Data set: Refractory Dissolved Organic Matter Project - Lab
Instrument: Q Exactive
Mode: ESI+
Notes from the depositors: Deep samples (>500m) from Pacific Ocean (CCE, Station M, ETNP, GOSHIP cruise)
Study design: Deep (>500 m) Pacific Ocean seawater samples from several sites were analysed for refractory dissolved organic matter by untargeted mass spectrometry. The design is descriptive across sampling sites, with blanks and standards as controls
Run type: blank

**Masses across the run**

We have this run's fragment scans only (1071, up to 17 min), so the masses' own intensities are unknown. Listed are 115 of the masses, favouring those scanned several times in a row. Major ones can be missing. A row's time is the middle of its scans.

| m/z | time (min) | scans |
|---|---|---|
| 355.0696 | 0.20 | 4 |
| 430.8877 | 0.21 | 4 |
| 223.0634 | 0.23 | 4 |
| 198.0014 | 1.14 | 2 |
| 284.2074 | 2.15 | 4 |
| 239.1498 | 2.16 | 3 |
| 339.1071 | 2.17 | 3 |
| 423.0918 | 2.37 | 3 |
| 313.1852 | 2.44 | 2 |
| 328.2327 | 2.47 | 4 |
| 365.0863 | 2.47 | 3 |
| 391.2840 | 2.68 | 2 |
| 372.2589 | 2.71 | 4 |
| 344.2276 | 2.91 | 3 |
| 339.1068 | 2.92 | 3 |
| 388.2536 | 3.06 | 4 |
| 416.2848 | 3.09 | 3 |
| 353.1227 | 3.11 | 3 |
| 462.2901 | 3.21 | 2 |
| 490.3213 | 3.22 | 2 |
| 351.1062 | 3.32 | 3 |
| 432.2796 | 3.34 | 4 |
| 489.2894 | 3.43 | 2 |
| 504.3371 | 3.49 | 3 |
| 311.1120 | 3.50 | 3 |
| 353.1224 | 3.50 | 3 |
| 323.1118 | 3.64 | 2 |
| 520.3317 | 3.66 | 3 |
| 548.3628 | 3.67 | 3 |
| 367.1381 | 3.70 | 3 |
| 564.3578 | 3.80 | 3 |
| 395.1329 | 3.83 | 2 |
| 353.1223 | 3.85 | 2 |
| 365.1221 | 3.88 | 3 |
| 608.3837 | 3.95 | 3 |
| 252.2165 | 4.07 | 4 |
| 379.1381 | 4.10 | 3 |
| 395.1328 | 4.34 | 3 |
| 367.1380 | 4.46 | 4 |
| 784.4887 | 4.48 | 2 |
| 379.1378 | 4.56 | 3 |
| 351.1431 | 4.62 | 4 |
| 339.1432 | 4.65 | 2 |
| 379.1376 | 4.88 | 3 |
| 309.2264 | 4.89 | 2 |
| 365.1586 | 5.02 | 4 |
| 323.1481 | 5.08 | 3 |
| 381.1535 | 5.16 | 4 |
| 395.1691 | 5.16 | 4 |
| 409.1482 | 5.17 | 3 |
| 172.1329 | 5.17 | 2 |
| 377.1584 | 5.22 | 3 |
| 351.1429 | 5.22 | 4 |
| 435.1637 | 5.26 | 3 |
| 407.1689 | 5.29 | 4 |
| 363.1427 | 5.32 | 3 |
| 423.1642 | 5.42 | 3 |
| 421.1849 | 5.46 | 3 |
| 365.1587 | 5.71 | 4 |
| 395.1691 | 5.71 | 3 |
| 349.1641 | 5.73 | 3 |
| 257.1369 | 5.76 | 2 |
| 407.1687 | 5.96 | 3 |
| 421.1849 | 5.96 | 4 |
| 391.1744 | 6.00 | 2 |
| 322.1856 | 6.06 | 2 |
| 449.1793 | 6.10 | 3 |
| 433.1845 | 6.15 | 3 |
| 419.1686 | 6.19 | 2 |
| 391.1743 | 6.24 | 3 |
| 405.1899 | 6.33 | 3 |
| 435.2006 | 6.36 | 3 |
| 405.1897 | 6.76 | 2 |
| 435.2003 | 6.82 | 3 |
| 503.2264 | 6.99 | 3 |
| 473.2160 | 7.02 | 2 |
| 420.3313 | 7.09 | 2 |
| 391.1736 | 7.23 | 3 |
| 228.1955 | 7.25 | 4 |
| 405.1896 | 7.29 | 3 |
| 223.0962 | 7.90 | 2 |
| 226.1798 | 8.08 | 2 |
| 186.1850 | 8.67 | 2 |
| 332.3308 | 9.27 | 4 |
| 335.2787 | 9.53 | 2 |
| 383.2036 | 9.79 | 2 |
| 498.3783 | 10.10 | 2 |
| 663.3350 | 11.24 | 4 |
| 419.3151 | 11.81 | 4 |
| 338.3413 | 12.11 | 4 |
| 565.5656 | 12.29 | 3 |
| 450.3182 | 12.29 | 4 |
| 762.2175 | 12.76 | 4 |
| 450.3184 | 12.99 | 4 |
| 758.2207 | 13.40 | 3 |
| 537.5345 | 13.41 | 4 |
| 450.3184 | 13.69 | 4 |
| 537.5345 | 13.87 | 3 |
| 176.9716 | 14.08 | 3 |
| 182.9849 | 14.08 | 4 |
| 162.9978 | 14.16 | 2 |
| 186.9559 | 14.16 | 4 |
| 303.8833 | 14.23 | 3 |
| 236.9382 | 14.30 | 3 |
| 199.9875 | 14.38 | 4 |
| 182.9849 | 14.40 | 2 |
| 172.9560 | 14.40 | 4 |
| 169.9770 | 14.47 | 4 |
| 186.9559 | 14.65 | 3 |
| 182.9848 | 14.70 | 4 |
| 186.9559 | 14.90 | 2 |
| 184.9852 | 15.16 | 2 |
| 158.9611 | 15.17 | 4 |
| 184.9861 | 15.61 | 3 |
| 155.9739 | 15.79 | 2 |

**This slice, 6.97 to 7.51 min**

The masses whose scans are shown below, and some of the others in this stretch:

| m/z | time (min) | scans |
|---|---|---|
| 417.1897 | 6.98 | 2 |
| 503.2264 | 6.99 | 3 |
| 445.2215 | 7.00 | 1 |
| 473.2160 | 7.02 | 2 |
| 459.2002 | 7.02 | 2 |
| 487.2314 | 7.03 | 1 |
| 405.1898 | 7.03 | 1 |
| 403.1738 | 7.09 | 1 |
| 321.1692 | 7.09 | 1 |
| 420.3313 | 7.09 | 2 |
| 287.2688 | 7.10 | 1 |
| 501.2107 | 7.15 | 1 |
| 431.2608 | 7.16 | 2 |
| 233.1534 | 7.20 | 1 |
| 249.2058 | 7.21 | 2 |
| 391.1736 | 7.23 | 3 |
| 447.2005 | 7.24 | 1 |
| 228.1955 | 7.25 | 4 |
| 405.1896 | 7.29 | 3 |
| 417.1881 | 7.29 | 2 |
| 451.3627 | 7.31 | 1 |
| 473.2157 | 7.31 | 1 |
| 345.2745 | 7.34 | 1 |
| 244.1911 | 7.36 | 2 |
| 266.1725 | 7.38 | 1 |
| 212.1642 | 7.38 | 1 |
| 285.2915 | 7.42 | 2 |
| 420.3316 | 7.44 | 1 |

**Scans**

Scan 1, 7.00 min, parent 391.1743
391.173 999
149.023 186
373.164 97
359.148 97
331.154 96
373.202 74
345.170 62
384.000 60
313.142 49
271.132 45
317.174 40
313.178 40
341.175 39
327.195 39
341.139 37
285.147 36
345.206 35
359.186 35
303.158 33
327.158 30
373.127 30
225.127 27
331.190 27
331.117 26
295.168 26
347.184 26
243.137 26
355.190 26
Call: Likely formula C21H26O7 ([M+H]+, ion C21H27O7+).
Fragment ions:
- 391.173: precursor
- 373.164: C21H25O6+ (loss of H2O)
- 359.148: C20H23O6+ (loss of CH4O)
- 347.184: C20H27O5+ (loss of CO2)
- 331.117: C18H19O6+ (loss of C3H8O)
- 327.158: C20H23O4+ (loss of CH2O2 + H2O)
- 317.174: C19H25O4+ (loss of C2H2O3)
- 313.178: C20H25O3+ (loss of CH2O4)
- 313.142: C19H21O4+ (loss of C2H6O3)
- 303.158: C18H23O4+ (loss of C3H4O3)
- 295.168: C20H23O2+ (loss of CH4O5)
- 285.147: C18H21O3+ (loss of C3H6O4)
- 271.132: C17H19O3+ (loss of C4H8O4)
- 243.137: C16H19O2+ (loss of C5H8O5)
- 225.127: C16H17O+ (loss of C5H10O6)
- 149.023: C8H5O3+
Candidates for C21H26O7 [M+H]+, with the chance of each:
- 0.39 Salvinorin B, COC(=O)C1CC(O)C(=O)C2C1(C)CCC1C(=O)OC(c3ccoc3)CC12C
- 0.08 COC1=CC(O)C2CC3OC(=O)CC4C(C)=C(OC)C(=O)C(C2(C)C1=O)C34C
- 0.06 COC1=CCC2CC3OC(=O)CC4(O)C(C)=C(OC)C(=O)C(C2(C)C1=O)C34C (in silico)
- 0.47 none of these

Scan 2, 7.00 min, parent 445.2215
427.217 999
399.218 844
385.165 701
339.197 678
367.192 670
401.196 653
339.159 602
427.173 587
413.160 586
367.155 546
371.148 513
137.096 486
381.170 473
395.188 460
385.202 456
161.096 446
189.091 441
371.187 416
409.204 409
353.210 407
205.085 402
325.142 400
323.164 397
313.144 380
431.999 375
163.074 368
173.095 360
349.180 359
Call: Likely formula C25H32O7 ([M+H]+, ion C25H33O7+).

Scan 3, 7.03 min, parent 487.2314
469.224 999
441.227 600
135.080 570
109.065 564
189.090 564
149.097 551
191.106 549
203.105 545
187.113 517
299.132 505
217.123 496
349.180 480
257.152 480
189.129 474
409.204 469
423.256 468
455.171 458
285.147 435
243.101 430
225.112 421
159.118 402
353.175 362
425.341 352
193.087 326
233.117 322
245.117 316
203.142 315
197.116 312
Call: Ion formula probably C27H35O8+.

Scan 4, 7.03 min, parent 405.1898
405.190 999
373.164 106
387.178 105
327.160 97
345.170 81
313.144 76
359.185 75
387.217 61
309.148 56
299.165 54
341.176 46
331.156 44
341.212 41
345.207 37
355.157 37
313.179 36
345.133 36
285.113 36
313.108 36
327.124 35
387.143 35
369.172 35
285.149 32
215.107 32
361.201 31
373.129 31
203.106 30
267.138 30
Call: The ion is C22H29O7+. A better scan would help confirm this.

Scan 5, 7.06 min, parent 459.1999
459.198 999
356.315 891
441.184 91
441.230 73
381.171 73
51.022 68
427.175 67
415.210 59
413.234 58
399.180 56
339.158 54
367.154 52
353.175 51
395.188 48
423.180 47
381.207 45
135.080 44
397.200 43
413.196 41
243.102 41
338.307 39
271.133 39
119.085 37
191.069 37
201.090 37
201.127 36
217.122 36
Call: Ion formula probably C25H31O8+. A better scan would help confirm this.

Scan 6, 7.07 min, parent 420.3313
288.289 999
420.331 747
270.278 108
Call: Ion formula probably C22H46NO6+.
Fragment ions:
- 420.331: precursor
- 288.289: C17H38NO2+ (loss of C5H8O4)
- 270.278: C17H36NO+ (loss of C5H10O5)

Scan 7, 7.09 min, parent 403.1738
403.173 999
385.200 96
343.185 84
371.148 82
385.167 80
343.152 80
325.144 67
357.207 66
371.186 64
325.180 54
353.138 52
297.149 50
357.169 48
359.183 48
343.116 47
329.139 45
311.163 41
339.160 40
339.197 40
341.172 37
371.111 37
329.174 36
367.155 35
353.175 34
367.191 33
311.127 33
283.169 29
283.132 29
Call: Likely formula C22H26O7 ([M+H]+, ion C22H27O7+).

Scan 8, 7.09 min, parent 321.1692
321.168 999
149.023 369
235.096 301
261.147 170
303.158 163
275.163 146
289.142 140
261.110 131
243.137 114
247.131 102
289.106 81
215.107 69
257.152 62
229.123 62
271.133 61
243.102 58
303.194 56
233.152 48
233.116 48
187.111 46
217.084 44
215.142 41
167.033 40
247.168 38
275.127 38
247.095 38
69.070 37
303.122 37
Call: Likely formula C18H24O5 ([M+H]+, ion C18H25O5+).
Fragment ions:
- 321.168: precursor
- 303.158: C18H23O4+ (loss of H2O)
- 289.142: C17H21O4+ (loss of CH4O)
- 275.163: C17H23O3+ (loss of CH2O2)
- 275.127: C16H19O4+ (loss of C2H6O)
- 261.147: C16H21O3+ (loss of C2H4O2)
- 261.110: C15H17O4+ (loss of C3H8O)
- 257.152: C17H21O2+ (loss of CH2O2 + H2O)
- 247.168: C16H23O2+ (loss of C2H2O3)
- 247.131: C15H19O3+ (loss of C3H6O2)
- 247.095: C14H15O4+ (loss of C4H10O)
- 243.137: C16H19O2+ (loss of C2H6O3)
- 235.096: C13H15O4+ (loss of C5H10O)
- 233.152: C15H21O2+ (loss of C3H4O3)
- 233.116: C14H17O3+ (loss of C4H8O2)
- 215.142: C15H19O+ (loss of C3H6O4)
- 187.111: C13H15O+ (loss of C5H10O4)
- 167.033: C8H7O4+ (loss of C10H18O)
- 149.023: C8H5O3+ (loss of C10H20O2)
- 69.070: C5H9+

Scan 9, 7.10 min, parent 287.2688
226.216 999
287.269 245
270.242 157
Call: Likely formula C16H34N2O2 ([M+H]+, ion C16H35N2O2+).
Fragment ions:
- 287.269: precursor
- 270.242: C16H32NO2+ (loss of NH3)
- 226.216: C14H28NO+ (loss of C2H7NO)
Candidates for C16H34N2O2 [M+H]+, with the chance of each:
- 0.23 N-[2-(2-hydroxyethylamino)ethyl]dodecanamide, CCCCCCCCCCCC(=O)NCCNCCO
- 0.77 none of these

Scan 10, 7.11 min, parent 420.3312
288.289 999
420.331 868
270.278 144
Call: Ion formula probably C22H46NO6+.
Fragment ions:
- 420.331: precursor
- 288.289: C17H38NO2+ (loss of C5H8O4)
- 270.278: C17H36NO+ (loss of C5H10O5)

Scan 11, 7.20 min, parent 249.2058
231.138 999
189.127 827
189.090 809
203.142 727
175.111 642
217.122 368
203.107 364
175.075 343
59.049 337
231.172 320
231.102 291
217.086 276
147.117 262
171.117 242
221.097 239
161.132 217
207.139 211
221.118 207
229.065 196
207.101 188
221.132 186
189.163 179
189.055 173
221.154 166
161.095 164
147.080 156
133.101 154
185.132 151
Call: Ion formula probably C13H29O4+. This spectrum alone may not be enough to confirm it.

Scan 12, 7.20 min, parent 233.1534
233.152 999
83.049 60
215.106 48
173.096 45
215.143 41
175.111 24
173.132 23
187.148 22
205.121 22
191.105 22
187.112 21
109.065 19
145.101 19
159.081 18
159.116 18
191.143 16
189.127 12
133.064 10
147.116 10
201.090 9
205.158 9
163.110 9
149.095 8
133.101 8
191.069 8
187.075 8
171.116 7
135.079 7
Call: The ion is C15H21O2+.
Fragment ions:
- 233.152: precursor
- 215.143: C15H19O+ (loss of H2O)
- 205.158: C14H21O+ (loss of CO)
- 205.121: C13H17O2+ (loss of C2H4)
- 191.143: C13H19O+ (loss of C2H2O)
- 191.105: C12H15O2+ (loss of C3H6)
- 189.127: C13H17O+ (loss of C2H4O)
- 187.148: C14H19+ (loss of CH2O2)
- 187.112: C13H15O+ (loss of C2H6O)
- 175.111: C12H15O+ (loss of C3H6O)
- 173.132: C13H17+ (loss of C2H4O2)
- 173.096: C12H13O+ (loss of C3H8O)
- 171.116: C13H15+ (loss of C2H6O2)
- 163.110: C11H15O+ (loss of C4H6O)
- 159.116: C12H15+ (loss of C3H6O2)
- 149.095: C10H13O+ (loss of C5H8O)
- 147.116: C11H15+ (loss of C4H6O2)
- 145.101: C11H13+ (loss of C4H8O2)
- 135.079: C9H11O+ (loss of C6H10O)
- 133.101: C10H13+ (loss of C5H8O2)
- 133.064: C9H9O+ (loss of C6H12O)
- 109.065: C7H9O+ (loss of C8H12O)
- 83.049: C5H7O+ (loss of C10H14O)

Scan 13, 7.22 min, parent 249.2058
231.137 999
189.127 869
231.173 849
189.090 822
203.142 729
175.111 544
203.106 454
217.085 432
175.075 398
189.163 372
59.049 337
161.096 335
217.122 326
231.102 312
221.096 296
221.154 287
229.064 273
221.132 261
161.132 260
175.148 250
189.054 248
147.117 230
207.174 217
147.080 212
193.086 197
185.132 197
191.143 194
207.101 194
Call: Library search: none. No confident formula. Small ions: 59.049 C3H7O+.

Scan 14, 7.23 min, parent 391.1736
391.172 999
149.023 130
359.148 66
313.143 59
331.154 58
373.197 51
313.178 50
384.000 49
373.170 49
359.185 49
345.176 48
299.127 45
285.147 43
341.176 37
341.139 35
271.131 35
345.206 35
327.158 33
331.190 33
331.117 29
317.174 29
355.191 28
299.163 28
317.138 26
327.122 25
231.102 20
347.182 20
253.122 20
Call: Likely formula C21H26O7 ([M+H]+, ion C21H27O7+). A better scan would help confirm this.
Fragment ions:
- 391.172: precursor
- 359.148: C20H23O6+ (loss of CH4O)
- 327.158: C20H23O4+ (loss of CH2O2 + H2O)
- 327.122: C19H19O5+
- 317.174: C19H25O4+ (loss of C2H2O3)
- 313.178: C20H25O3+ (loss of CH2O4)
- 313.143: C19H21O4+ (loss of C2H6O3)
- 299.163: C19H23O3+ (loss of C2H4O4)
- 299.127: C18H19O4+ (loss of C3H8O3)
- 285.147: C18H21O3+ (loss of C3H6O4)
- 271.131: C17H19O3+ (loss of C4H8O4)
- 253.122: C17H17O2+ (loss of C4H10O5)
- 231.102: C14H15O3+ (loss of C7H12O4)
- 149.023: C8H5O3+

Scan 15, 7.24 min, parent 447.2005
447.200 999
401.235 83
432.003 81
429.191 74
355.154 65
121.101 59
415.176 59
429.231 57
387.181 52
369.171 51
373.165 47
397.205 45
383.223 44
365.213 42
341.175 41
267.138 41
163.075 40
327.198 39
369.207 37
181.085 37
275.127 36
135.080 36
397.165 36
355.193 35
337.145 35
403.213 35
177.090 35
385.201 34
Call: Likely formula C24H30O8 ([M+H]+, ion C24H31O8+).

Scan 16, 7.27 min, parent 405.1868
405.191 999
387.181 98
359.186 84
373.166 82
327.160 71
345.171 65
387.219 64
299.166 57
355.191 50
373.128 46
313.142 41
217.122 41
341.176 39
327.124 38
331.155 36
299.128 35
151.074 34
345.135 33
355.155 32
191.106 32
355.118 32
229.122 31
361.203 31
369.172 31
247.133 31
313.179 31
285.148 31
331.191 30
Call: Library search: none. No confident formula.

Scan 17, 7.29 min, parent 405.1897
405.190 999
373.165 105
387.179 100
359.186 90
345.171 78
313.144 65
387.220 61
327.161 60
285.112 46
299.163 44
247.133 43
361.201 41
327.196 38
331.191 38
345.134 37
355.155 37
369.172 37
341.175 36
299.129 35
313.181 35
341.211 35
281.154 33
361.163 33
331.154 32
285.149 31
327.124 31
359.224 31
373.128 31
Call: Likely formula C22H28O7 ([M+H]+, ion C22H29O7+).

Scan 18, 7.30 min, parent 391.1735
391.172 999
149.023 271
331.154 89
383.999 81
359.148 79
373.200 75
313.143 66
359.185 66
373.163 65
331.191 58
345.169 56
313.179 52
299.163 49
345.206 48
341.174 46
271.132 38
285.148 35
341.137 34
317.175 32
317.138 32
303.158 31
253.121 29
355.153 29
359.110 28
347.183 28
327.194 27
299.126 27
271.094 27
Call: Likely formula C21H26O7 ([M+H]+, ion C21H27O7+). A better scan would help confirm this.
Fragment ions:
- 391.172: precursor
- 373.163: C21H25O6+ (loss of H2O)
- 359.148: C20H23O6+ (loss of CH4O)
- 355.153: C21H23O5+ (loss of 2 H2O)
- 347.183: C20H27O5+ (loss of CO2)
- 345.169: C20H25O5+ (loss of CH2O2)
- 341.137: C20H21O5+
- 317.138: C18H21O5+ (loss of C3H6O2)
- 313.179: C20H25O3+ (loss of CH2O4)
- 313.143: C19H21O4+ (loss of C2H6O3)
- 303.158: C18H23O4+ (loss of C3H4O3)
- 299.163: C19H23O3+ (loss of C2H4O4)
- 299.126: C18H19O4+ (loss of C3H8O3)
- 285.148: C18H21O3+ (loss of C3H6O4)
- 271.132: C17H19O3+ (loss of C4H8O4)
- 271.094: C16H15O4+ (loss of C5H12O3)
- 253.121: C17H17O2+ (loss of C4H10O5)
- 149.023: C8H5O3+

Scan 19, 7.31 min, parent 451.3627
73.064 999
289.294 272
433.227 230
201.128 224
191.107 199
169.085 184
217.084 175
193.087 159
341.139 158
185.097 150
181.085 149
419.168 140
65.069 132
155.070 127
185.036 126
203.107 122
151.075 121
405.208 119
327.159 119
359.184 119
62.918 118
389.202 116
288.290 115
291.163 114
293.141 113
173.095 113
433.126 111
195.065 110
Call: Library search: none. Tentative formulas, best first: C24H51O7+ 0.13. Small ions: 169.085 C9H13O3+, 151.075 C9H11O2+, 73.064 C4H9O+.

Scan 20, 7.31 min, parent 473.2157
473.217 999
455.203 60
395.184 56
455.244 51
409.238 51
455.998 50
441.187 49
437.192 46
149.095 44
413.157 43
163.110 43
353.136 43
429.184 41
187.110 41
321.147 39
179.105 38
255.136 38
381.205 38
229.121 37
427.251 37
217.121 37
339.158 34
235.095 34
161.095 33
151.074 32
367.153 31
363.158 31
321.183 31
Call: Ion formula probably C26H33O8+.
Fragment ions:
- 473.217: precursor
- 413.157: C23H25O7+ (loss of C3H8O)
- 395.184: C24H27O5+ (loss of C2H6O3)
- 381.205: C24H29O4+ (loss of C2H4O4)
- 367.153: C22H23O5+ (loss of C4H10O3)
- 363.158: C23H23O4+
- 353.136: C21H21O5+ (loss of C5H12O3)
- 339.158: C21H23O4+ (loss of C5H10O4)
- 321.183: C22H25O2+ (loss of C4H8O6)
- 321.147: C21H21O3+ (loss of C5H12O5)
- 255.136: C17H19O2+
- 235.095: C13H15O4+
- 229.121: C15H17O2+
- 217.121: C14H17O2+
- 187.110: C13H15O+
- 179.105: C11H15O2+
- 163.110: C11H15O+
- 161.095: C11H13O+
- 151.074: C9H11O2+
- 149.095: C10H13O+

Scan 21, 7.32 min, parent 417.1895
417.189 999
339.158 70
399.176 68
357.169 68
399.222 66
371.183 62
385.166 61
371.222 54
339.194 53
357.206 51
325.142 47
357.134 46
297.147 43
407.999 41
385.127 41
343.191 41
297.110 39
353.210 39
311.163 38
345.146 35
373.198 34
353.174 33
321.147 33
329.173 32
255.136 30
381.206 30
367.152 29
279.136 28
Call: Ion formula probably C23H29O7+. A better scan would help confirm this.

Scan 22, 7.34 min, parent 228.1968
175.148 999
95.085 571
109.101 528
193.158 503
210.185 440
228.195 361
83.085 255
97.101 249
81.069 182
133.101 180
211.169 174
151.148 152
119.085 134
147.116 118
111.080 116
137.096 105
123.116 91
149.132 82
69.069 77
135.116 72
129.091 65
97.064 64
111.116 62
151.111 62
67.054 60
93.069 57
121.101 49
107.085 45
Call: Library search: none. No confident formula. Losses from the precursor: NH3 to 211.169, H2O to 210.185, H2O + NH3 to 193.158. Small ions: 151.148 C11H19+, 129.091 C7H13O2+, 123.116 C9H15+, 111.116 C8H15+, 111.080 C7H11O+, 109.101 C8H13+, 97.101 C7H13+, 97.064 C6H9O+, 95.085 C7H11+, 83.085 C6H11+, 81.069 C6H9+, 69.069 C5H9+, 67.054 C5H7+.

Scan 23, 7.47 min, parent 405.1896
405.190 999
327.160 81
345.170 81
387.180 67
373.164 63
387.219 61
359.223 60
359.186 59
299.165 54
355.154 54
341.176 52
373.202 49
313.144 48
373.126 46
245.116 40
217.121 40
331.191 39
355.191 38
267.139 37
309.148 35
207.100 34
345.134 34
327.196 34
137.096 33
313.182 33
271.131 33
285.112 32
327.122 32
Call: Likely formula C22H28O7 ([M+H]+, ion C22H29O7+).

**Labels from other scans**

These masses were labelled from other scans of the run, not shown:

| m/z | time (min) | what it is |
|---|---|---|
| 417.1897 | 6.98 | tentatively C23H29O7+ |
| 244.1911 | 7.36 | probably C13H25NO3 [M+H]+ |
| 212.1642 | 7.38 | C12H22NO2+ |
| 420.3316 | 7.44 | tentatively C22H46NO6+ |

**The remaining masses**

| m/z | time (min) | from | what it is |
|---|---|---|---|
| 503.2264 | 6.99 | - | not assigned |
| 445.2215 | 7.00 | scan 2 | probably C25H32O7 [M+H]+ |
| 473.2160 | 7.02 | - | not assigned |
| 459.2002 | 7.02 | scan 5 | tentatively C25H31O8+ |
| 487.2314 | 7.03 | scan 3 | tentatively C27H35O8+ |
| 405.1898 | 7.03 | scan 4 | probably C22H29O7+ |
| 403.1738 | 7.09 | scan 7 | probably C22H26O7 [M+H]+ |
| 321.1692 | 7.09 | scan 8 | probably C18H24O5 [M+H]+ |
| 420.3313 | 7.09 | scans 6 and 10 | tentatively C22H46NO6+ |
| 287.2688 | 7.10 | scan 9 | probably C16H34N2O2 [M+H]+ |
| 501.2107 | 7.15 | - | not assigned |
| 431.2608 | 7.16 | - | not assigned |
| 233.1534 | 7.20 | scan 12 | C15H21O2+ |
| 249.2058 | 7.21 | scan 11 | tentatively C13H29O4+ |
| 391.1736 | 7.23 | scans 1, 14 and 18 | probably C21H26O7 [M+H]+ |
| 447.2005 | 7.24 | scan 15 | probably C24H30O8 [M+H]+ |
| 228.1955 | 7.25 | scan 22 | not assigned |
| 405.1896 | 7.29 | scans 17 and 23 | probably C22H28O7 [M+H]+ |
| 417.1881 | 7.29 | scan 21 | tentatively C23H29O7+ |
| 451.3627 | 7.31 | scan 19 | not assigned |
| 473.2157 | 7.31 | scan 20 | tentatively C26H33O8+ |
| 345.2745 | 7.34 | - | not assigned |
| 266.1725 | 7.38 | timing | probably [M+Na]+ of the molecule that gives 244.1911 (C13H25NO3) |
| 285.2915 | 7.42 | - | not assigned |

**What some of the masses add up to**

- At 7.36 min, 2 masses probably come from one molecule, C13H25NO3: 244.1911 [M+H]+ and 266.1725 [M+Na]+.